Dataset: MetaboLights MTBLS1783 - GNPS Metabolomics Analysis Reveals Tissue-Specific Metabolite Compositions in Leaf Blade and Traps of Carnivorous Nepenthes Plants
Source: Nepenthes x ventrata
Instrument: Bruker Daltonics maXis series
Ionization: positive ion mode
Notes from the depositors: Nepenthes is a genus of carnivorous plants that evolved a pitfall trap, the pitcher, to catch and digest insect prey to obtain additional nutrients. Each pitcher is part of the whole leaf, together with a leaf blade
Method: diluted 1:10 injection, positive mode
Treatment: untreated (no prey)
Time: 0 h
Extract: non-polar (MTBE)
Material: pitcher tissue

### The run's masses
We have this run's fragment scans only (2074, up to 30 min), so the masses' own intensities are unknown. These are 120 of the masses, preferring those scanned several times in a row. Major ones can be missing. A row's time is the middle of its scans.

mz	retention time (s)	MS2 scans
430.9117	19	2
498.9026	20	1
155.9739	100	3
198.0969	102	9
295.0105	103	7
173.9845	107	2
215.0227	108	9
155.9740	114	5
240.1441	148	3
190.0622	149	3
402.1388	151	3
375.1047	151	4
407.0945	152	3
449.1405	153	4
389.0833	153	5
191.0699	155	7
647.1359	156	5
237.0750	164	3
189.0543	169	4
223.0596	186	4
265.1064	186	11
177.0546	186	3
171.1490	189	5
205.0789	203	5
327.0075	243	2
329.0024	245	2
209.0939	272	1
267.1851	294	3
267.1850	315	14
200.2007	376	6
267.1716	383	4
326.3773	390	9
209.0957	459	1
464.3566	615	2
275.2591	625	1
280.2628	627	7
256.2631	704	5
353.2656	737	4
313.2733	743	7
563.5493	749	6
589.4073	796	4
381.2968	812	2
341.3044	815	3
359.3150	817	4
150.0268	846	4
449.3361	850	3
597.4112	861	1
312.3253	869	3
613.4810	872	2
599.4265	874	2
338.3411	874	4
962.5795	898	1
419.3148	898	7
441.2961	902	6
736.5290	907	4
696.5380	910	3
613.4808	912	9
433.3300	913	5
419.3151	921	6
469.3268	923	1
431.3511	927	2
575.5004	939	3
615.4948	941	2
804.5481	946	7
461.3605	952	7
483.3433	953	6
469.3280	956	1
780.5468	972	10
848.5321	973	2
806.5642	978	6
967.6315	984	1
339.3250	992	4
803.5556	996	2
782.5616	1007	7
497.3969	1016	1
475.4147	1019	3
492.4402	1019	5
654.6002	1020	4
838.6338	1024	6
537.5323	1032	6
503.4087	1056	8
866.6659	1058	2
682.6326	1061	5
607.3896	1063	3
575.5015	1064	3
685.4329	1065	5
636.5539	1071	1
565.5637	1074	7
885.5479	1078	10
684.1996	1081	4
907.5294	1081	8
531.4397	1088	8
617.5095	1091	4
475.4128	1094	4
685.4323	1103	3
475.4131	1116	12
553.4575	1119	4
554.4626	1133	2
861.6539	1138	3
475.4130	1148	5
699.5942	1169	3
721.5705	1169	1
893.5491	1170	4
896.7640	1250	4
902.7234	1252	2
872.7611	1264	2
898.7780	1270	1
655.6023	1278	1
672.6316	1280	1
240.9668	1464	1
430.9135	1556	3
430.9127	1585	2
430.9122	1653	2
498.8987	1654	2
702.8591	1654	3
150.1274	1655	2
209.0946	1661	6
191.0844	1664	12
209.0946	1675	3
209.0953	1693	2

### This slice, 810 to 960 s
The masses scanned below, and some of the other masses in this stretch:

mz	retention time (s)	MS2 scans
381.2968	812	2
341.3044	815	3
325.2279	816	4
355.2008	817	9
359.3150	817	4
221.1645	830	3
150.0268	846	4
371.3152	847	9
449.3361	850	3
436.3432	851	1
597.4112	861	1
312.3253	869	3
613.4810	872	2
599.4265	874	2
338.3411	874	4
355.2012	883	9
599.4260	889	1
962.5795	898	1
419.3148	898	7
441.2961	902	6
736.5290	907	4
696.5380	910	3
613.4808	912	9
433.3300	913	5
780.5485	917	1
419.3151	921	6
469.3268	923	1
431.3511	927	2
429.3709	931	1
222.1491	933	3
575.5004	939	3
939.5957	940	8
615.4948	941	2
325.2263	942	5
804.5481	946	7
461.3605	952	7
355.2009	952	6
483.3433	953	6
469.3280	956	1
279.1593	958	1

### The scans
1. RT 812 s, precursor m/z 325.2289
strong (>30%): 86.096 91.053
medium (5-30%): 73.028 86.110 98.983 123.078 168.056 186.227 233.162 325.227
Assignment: Fragments with one fitting formula: 91.053 C7H7+, 86.096 C5H12N+, 73.028 C3H5O2+. Often a marker: 91.053 (benzyl or tropylium), 86.096 (leucine or isoleucine immonium); isomers are possible.

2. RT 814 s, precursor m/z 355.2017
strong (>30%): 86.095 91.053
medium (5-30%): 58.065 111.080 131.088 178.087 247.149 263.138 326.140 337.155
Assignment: Ion formula C21H27N2O3+; adduct and structure open. This scan alone may not settle the call.

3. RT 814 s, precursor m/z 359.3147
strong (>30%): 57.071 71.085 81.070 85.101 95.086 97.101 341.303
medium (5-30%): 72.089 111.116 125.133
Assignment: Probably MG 18:0, C21H42O4, as [M+H]+.
Peak formulas, by exact mass:
  m/z 57.071 C4H9+
  m/z 71.085 C5H11+
  m/z 81.070 C6H9+
  m/z 85.101 C6H13+
  m/z 95.086 C7H11+
  m/z 97.101 C7H13+
  m/z 111.116 C8H15+
  m/z 125.133 C9H17+
  m/z 341.303 C21H41O3+ loss of H2O

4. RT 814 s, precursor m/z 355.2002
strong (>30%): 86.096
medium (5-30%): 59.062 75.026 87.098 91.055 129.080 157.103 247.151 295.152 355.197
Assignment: Ion formula C21H27N2O3+; adduct and structure open. This scan alone may not settle the call.
Peak formulas, by exact mass:
  m/z 86.096 C5H12N+
  m/z 355.197 C21H27N2O3+ (precursor)

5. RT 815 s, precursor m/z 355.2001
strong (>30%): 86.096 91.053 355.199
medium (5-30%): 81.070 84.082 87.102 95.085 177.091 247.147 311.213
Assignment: Ion formula probably C21H27N2O3+.
Peak formulas, by exact mass:
  m/z 81.070 C6H9+
  m/z 86.096 C5H12N+
  m/z 95.085 C7H11+
  m/z 177.091 C11H13O2+ loss of C10H14N2O
  m/z 247.147 C19H19+ loss of C2H8N2O3
  m/z 355.199 C21H27N2O3+ (precursor)

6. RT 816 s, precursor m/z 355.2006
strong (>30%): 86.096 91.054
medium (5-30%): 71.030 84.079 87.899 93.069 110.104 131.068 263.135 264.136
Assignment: Ion formula C21H27N2O3+; adduct and structure open. This scan alone may not settle the call.
Peak formulas, by exact mass:
  m/z 86.096 C5H12N+
  m/z 91.054 C7H7+
  m/z 93.069 C7H9+

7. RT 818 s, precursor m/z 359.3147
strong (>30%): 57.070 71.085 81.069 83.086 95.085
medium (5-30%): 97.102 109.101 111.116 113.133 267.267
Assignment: Level 3: C21H42O4 | [M+H]+ | MG 18:0 or isomer. The spectrum gives chain length, not branching or attachment site.
Peak formulas, by exact mass:
  m/z 57.070 C4H9+
  m/z 71.085 C5H11+
  m/z 81.069 C6H9+
  m/z 83.086 C6H11+
  m/z 95.085 C7H11+
  m/z 109.101 C8H13+
  m/z 111.116 C8H15+
  m/z 267.267 C18H35O+ loss of C3H8O3

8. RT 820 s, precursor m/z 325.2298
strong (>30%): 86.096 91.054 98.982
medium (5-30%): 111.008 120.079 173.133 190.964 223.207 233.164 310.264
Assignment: Fragments with one fitting formula: 111.008 C5H3O3+, 91.054 C7H7+, 86.096 C5H12N+. Often a marker: 91.054 (benzyl or tropylium), 86.096 (leucine or isoleucine immonium); isomers are possible.

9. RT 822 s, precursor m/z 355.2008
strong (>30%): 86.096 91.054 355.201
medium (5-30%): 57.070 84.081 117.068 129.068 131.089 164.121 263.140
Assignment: Ion formula C21H27N2O3+; adduct and structure open. This scan alone may not settle the call.
Peak formulas, by exact mass:
  m/z 57.070 C4H9+
  m/z 84.081 C5H10N+
  m/z 86.096 C5H12N+
  m/z 91.054 C7H7+
  m/z 263.140 C14H19N2O3+ loss of C7H8
  m/z 355.201 C21H27N2O3+ (precursor)

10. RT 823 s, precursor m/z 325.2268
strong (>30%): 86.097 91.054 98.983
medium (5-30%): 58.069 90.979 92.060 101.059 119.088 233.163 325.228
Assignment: Ion formula C21H29N2O+; adduct and structure open. This scan alone may not settle the call.
Peak formulas, by exact mass:
  m/z 86.097 C5H12N+
  m/z 91.054 C7H7+
  m/z 233.163 C14H21N2O+ loss of C7H8
  m/z 325.228 C21H29N2O+ (precursor)

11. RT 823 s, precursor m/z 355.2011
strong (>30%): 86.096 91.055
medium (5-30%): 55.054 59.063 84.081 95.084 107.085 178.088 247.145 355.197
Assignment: Ion formula C21H27N2O3+; adduct and structure open. This scan alone may not settle the call.
Peak formulas, by exact mass:
  m/z 55.054 C4H7+
  m/z 84.081 C5H10N+
  m/z 86.096 C5H12N+
  m/z 91.055 C7H7+
  m/z 107.085 C8H11+
  m/z 247.145 C14H19N2O2+ loss of C7H8O
  m/z 355.197 C21H27N2O3+ (precursor)

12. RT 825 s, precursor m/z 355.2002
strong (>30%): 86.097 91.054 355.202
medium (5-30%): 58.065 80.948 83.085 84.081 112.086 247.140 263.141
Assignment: Ion formula probably C21H27N2O3+.
Peak formulas, by exact mass:
  m/z 58.065 C3H8N+
  m/z 83.085 C6H11+
  m/z 84.081 C5H10N+
  m/z 86.097 C5H12N+
  m/z 91.054 C7H7+
  m/z 355.202 C21H27N2O3+ (precursor)

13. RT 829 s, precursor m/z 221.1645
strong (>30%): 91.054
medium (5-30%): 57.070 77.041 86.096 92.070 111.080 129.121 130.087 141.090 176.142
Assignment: Likely formula C13H20N2O ([M+H]+, ion C13H21N2O+).
Candidates for C13H20N2O [M+H]+, with the chance of each:
  0.07 2-(benzylamino)-4-methylpentanamide, CC(C)CC(NCc1ccccc1)C(N)=O
  0.04 CN(Cc1ccccc1)NC(=O)C(C)(C)C (in silico)
  0.89 other
Peak formulas, by exact mass:
  m/z 57.070 C4H9+ loss of C9H12N2O
  m/z 86.096 C5H12N+ loss of C8H9NO
  m/z 91.054 C7H7+ loss of C6H14N2O
  m/z 111.080 C7H11O+ loss of C6H10N2
  m/z 176.142 C12H18N+ loss of CH3NO

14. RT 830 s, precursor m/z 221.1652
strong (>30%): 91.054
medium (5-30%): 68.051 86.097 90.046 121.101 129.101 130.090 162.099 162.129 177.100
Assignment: Ion formula C13H21N2O+; adduct and structure open. This scan alone may not settle the call.
Peak formulas, by exact mass:
  m/z 86.097 C5H12N+ loss of C8H9NO
  m/z 91.054 C7H7+ loss of C6H14N2O
  m/z 121.101 C9H13+ loss of C4H8N2O
  m/z 129.101 C6H13N2O+ loss of C7H8

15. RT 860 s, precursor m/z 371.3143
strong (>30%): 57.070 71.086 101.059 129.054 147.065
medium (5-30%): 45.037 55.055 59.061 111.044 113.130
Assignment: Formula C22H42O4, ion [M+H]+. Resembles Di(2-ethylhexyl) adipate (CCCCC(CC)COC(=O)CCCCC(=O)OCC(CC)CCCC) but not peak for peak; possibly an isomer.
Peak formulas, by exact mass:
  m/z 55.055 C4H7+
  m/z 57.070 C4H9+
  m/z 71.086 C5H11+
  m/z 101.059 C5H9O2+
  m/z 111.044 C6H7O2+
  m/z 129.054 C6H9O3+
  m/z 147.065 C6H11O4+

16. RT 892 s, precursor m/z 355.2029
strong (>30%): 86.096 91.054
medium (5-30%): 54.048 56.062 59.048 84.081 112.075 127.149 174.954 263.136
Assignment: Ion formula C21H27N2O3+; adduct and structure open. This scan alone may not settle the call.
Peak formulas, by exact mass:
  m/z 59.048 C3H7O+
  m/z 84.081 C5H10N+
  m/z 86.096 C5H12N+
  m/z 91.054 C7H7+
  m/z 112.075 C6H10NO+
  m/z 127.149 C9H19+

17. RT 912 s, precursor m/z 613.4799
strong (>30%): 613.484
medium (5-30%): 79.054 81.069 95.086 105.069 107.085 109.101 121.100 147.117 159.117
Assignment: Ion formula C39H65O5+; adduct and structure open.
Peak formulas, by exact mass:
  m/z 79.054 C6H7+
  m/z 81.069 C6H9+
  m/z 95.086 C7H11+
  m/z 105.069 C8H9+
  m/z 107.085 C8H11+
  m/z 109.101 C8H13+
  m/z 121.100 C9H13+
  m/z 147.117 C11H15+
  m/z 159.117 C12H15+
  m/z 613.484 C39H65O5+ (precursor)

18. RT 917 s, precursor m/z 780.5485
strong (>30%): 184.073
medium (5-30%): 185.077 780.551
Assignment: PC 36:5, C44H78NO8P, [M+H]+; phosphatidylcholine by its class-specific fragments. Only the total of carbons and double bonds is known.
Peak formulas, by exact mass:
  m/z 184.073 C5H15NO4P+
  m/z 780.551 C44H79NO8P+ (precursor)

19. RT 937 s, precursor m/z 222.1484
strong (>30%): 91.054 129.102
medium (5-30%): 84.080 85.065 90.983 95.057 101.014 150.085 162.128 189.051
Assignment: Ion formula probably C13H20NO2+.
Peak formulas, by exact mass:
  m/z 84.080 C5H10N+ loss of C8H10O2
  m/z 85.065 C5H9O+ loss of C8H11NO
  m/z 91.054 C7H7+ loss of C6H13NO2
  m/z 162.128 C11H16N+ loss of C2H4O2

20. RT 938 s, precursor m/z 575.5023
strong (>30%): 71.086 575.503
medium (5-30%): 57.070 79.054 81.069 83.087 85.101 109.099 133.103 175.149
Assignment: Ion formula probably C37H67O4+.

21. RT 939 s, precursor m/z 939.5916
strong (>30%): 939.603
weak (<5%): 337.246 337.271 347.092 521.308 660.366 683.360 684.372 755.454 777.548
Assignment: Ion formula probably C51H88O13P+. This scan alone may not settle the call.

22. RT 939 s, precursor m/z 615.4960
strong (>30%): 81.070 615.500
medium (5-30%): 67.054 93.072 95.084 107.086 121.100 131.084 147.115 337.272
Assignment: Ion formula probably C39H67O5+.

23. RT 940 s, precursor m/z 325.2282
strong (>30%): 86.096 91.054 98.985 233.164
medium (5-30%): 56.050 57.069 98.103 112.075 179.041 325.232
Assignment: Likely Denatonium, CC[N+](CC)(CC(=O)Nc1c(C)cccc1C)Cc1ccccc1 (C21H29N2O, [M]+). Class: Carboxylic acids and derivatives.
Candidates for C21H29N2O [M]+, with the chance of each:
  0.86 Denatonium, CC[N+](CC)(CC(=O)Nc1c(C)cccc1C)Cc1ccccc1
  0.14 other
Peak formulas, by exact mass:
  m/z 56.050 C3H6N+
  m/z 57.069 C4H9+
  m/z 86.096 C5H12N+
  m/z 91.054 C7H7+ benzyl/tropylium
  m/z 112.075 C6H10NO+
  m/z 233.164 C14H21N2O+ loss of C7H8

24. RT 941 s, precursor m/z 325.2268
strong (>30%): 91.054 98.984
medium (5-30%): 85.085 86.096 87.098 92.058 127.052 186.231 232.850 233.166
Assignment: Ion formula C21H29N2O+; adduct and structure open. This scan alone may not settle the call.

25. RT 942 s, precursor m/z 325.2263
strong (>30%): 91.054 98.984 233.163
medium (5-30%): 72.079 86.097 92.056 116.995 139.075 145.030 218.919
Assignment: Likely Denatonium, CC[N+](CC)(CC(=O)Nc1c(C)cccc1C)Cc1ccccc1 (C21H29N2O, [M]+). Class: Carboxylic acids and derivatives.
Candidates for C21H29N2O [M]+, with the chance of each:
  0.85 Denatonium, CC[N+](CC)(CC(=O)Nc1c(C)cccc1C)Cc1ccccc1
  0.15 other
Peak formulas, by exact mass:
  m/z 86.097 C5H12N+
  m/z 91.054 C7H7+ benzyl/tropylium
  m/z 233.163 C14H21N2O+ loss of C7H8

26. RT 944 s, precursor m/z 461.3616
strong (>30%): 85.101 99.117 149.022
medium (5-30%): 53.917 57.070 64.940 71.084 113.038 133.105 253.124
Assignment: Ion formula C29H49O4+; adduct and structure open. This scan alone may not settle the call.
Peak formulas, by exact mass:
  m/z 57.070 C4H9+
  m/z 71.084 C5H11+
  m/z 85.101 C6H13+
  m/z 99.117 C7H15+
  m/z 113.038 C9H5+
  m/z 149.022 C8H5O3+

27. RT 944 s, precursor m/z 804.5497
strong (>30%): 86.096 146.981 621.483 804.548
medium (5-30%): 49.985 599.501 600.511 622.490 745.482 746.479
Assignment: A weak lead: PC O-36:5;O, C44H80NO8P, [M+Na]+.
Peak formulas, by exact mass:
  m/z 86.096 C5H12N+
  m/z 146.981 C2H5NaO4P+
  m/z 622.490 C35H70NNaO4P+ loss of C9H10O4
  m/z 804.548 C44H80NNaO8P+ (precursor)

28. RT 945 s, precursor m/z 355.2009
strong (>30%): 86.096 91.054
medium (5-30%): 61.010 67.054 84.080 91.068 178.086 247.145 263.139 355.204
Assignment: Ion formula probably C21H27N2O3+. This scan alone may not settle the call.
Peak formulas, by exact mass:
  m/z 67.054 C5H7+
  m/z 84.080 C5H10N+
  m/z 86.096 C5H12N+
  m/z 91.054 C7H7+
  m/z 178.086 C10H12NO2+ loss of C11H15NO
  m/z 247.145 C14H19N2O2+ loss of C7H8O
  m/z 263.139 C14H19N2O3+ loss of C7H8
  m/z 355.204 C21H27N2O3+ (precursor)

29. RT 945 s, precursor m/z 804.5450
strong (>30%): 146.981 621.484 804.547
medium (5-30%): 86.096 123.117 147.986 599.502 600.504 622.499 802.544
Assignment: Probably PC 36:4, C44H80NO8P, as [M+Na]+. This scan alone may not settle the call.
Peak formulas, by exact mass:
  m/z 86.096 C5H12N+
  m/z 123.117 C9H15+
  m/z 146.981 C2H5NaO4P+

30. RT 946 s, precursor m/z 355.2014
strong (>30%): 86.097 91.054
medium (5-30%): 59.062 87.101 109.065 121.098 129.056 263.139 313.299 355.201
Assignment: Ion formula probably C21H27N2O3+.
Peak formulas, by exact mass:
  m/z 86.097 C5H12N+
  m/z 91.054 C7H7+
  m/z 109.065 C7H9O+
  m/z 263.139 C14H19N2O3+ loss of C7H8
  m/z 355.201 C21H27N2O3+ (precursor)

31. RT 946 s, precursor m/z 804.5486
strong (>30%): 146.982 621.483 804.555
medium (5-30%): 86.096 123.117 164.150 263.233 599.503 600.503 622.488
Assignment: Likely formula C44H80NO8P ([M+Na]+, ion C44H80NNaO8P+).
Peak formulas, by exact mass:
  m/z 86.096 C5H12N+
  m/z 123.117 C9H15+
  m/z 146.982 C2H5NaO4P+
  m/z 263.233 C16H32NaO+
  m/z 599.503 C39H67O4+
  m/z 804.555 C44H80NNaO8P+ (precursor)

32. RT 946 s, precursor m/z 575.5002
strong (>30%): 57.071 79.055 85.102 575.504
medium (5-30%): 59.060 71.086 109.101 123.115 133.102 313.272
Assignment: Ion formula C37H67O4+; adduct and structure open. This scan alone may not settle the call.

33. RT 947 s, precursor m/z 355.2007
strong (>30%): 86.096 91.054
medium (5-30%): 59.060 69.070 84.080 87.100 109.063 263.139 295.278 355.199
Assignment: Ion formula probably C21H27N2O3+. This scan alone may not settle the call.
Peak formulas, by exact mass:
  m/z 59.060 C2H7N2+
  m/z 69.070 C5H9+
  m/z 84.080 C5H10N+
  m/z 86.096 C5H12N+
  m/z 91.054 C7H7+
  m/z 263.139 C14H19N2O3+ loss of C7H8
  m/z 355.199 C21H27N2O3+ (precursor)

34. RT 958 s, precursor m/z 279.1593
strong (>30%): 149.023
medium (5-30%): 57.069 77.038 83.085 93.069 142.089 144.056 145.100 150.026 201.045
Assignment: Ion formula C16H23O4+; adduct and structure open. Class: Benzene and substituted derivatives.
Candidates for C16H22O4 [M+H]+, with the chance of each:
  0.08 Octyl hydrogen phthalate, CCCCCCCCOC(=O)c1ccccc1C(=O)O
  0.06 Diisobutyl phthalate, CC(C)COC(=O)c1ccccc1C(=O)OCC(C)C
  0.05 MEHP, CCCCC(CC)COC(=O)c1ccccc1C(=O)O
  0.04 Dibutyl phthalate, CCCCOC(=O)c1ccccc1C(=O)OCCCC
  0.77 other
Peak formulas, by exact mass:
  m/z 57.069 C4H9+
  m/z 77.038 C6H5+
  m/z 83.085 C6H11+ loss of C10H12O4
  m/z 93.069 C7H9+ loss of C9H14O4
  m/z 144.056 C10H8O+•
  m/z 145.100 C11H13+ loss of C5H10O4
  m/z 149.023 C8H5O3+ loss of C8H18O

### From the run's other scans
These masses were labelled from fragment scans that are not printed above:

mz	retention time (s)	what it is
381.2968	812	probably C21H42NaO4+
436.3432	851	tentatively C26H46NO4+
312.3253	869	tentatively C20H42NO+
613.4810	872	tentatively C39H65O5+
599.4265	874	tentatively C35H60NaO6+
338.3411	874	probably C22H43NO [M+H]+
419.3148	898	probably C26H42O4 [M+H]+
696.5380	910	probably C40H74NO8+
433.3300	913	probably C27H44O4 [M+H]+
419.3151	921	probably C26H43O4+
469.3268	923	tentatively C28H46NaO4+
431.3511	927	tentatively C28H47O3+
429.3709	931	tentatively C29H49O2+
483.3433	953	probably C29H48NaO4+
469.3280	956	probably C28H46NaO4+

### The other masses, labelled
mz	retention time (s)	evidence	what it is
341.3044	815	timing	probably [M+H-H2O]+ of the molecule that gives 359.3150 (likely MG 18:0)
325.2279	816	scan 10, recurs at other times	probably C21H29N2O+ (perhaps background, or a peak's tail)
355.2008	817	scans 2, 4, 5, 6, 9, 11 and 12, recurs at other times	probably C21H27N2O3+ (perhaps background, or a peak's tail)
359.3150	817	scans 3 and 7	likely MG 18:0, C21H42O4 [M+H]+
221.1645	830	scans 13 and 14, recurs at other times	probably C13H20N2O [M+H]+ (perhaps background, or a peak's tail)
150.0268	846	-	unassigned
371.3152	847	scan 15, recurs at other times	tentatively Di(2-ethylhexyl) adipate or an isomer, C22H42O4 [M+H]+, usually a lab contaminant (perhaps background, or a peak's tail)
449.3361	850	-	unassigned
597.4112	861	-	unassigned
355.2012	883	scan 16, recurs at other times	probably C21H27N2O3+ (perhaps background, or a peak's tail)
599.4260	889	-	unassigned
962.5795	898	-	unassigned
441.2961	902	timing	probably [M+Na]+ of the molecule that gives 419.3148 (C26H42O4)
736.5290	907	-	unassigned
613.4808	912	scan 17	C39H65O5+
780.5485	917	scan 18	PC 36:5, C44H78NO8P [M+H]+
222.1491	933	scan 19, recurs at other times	tentatively C13H20NO2+ (perhaps background, or a peak's tail)
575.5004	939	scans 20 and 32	tentatively C37H67O4+
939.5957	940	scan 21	tentatively C51H88O13P+
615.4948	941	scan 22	tentatively C39H67O5+
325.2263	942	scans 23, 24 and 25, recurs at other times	likely Denatonium, C21H29N2O [M]+, usually a lab contaminant (perhaps background, or a peak's tail)
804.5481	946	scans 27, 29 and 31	likely PC 36:4, C44H80NO8P [M+Na]+
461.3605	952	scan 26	probably C29H49O4+
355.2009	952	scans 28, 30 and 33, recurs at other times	tentatively C21H27N2O3+ (perhaps background, or a peak's tail)
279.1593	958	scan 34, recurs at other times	C16H23O4+ (perhaps background, or a peak's tail)

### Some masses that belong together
- At 817 s, 2 masses probably come from one molecule, likely MG 18:0 (C21H42O4): 359.3150 [M+H]+ and 341.3044 [M+H-H2O]+.
- At 898 s, 2 masses probably come from one molecule, C26H42O4: 419.3148 [M+H]+ and 441.2961 [M+Na]+.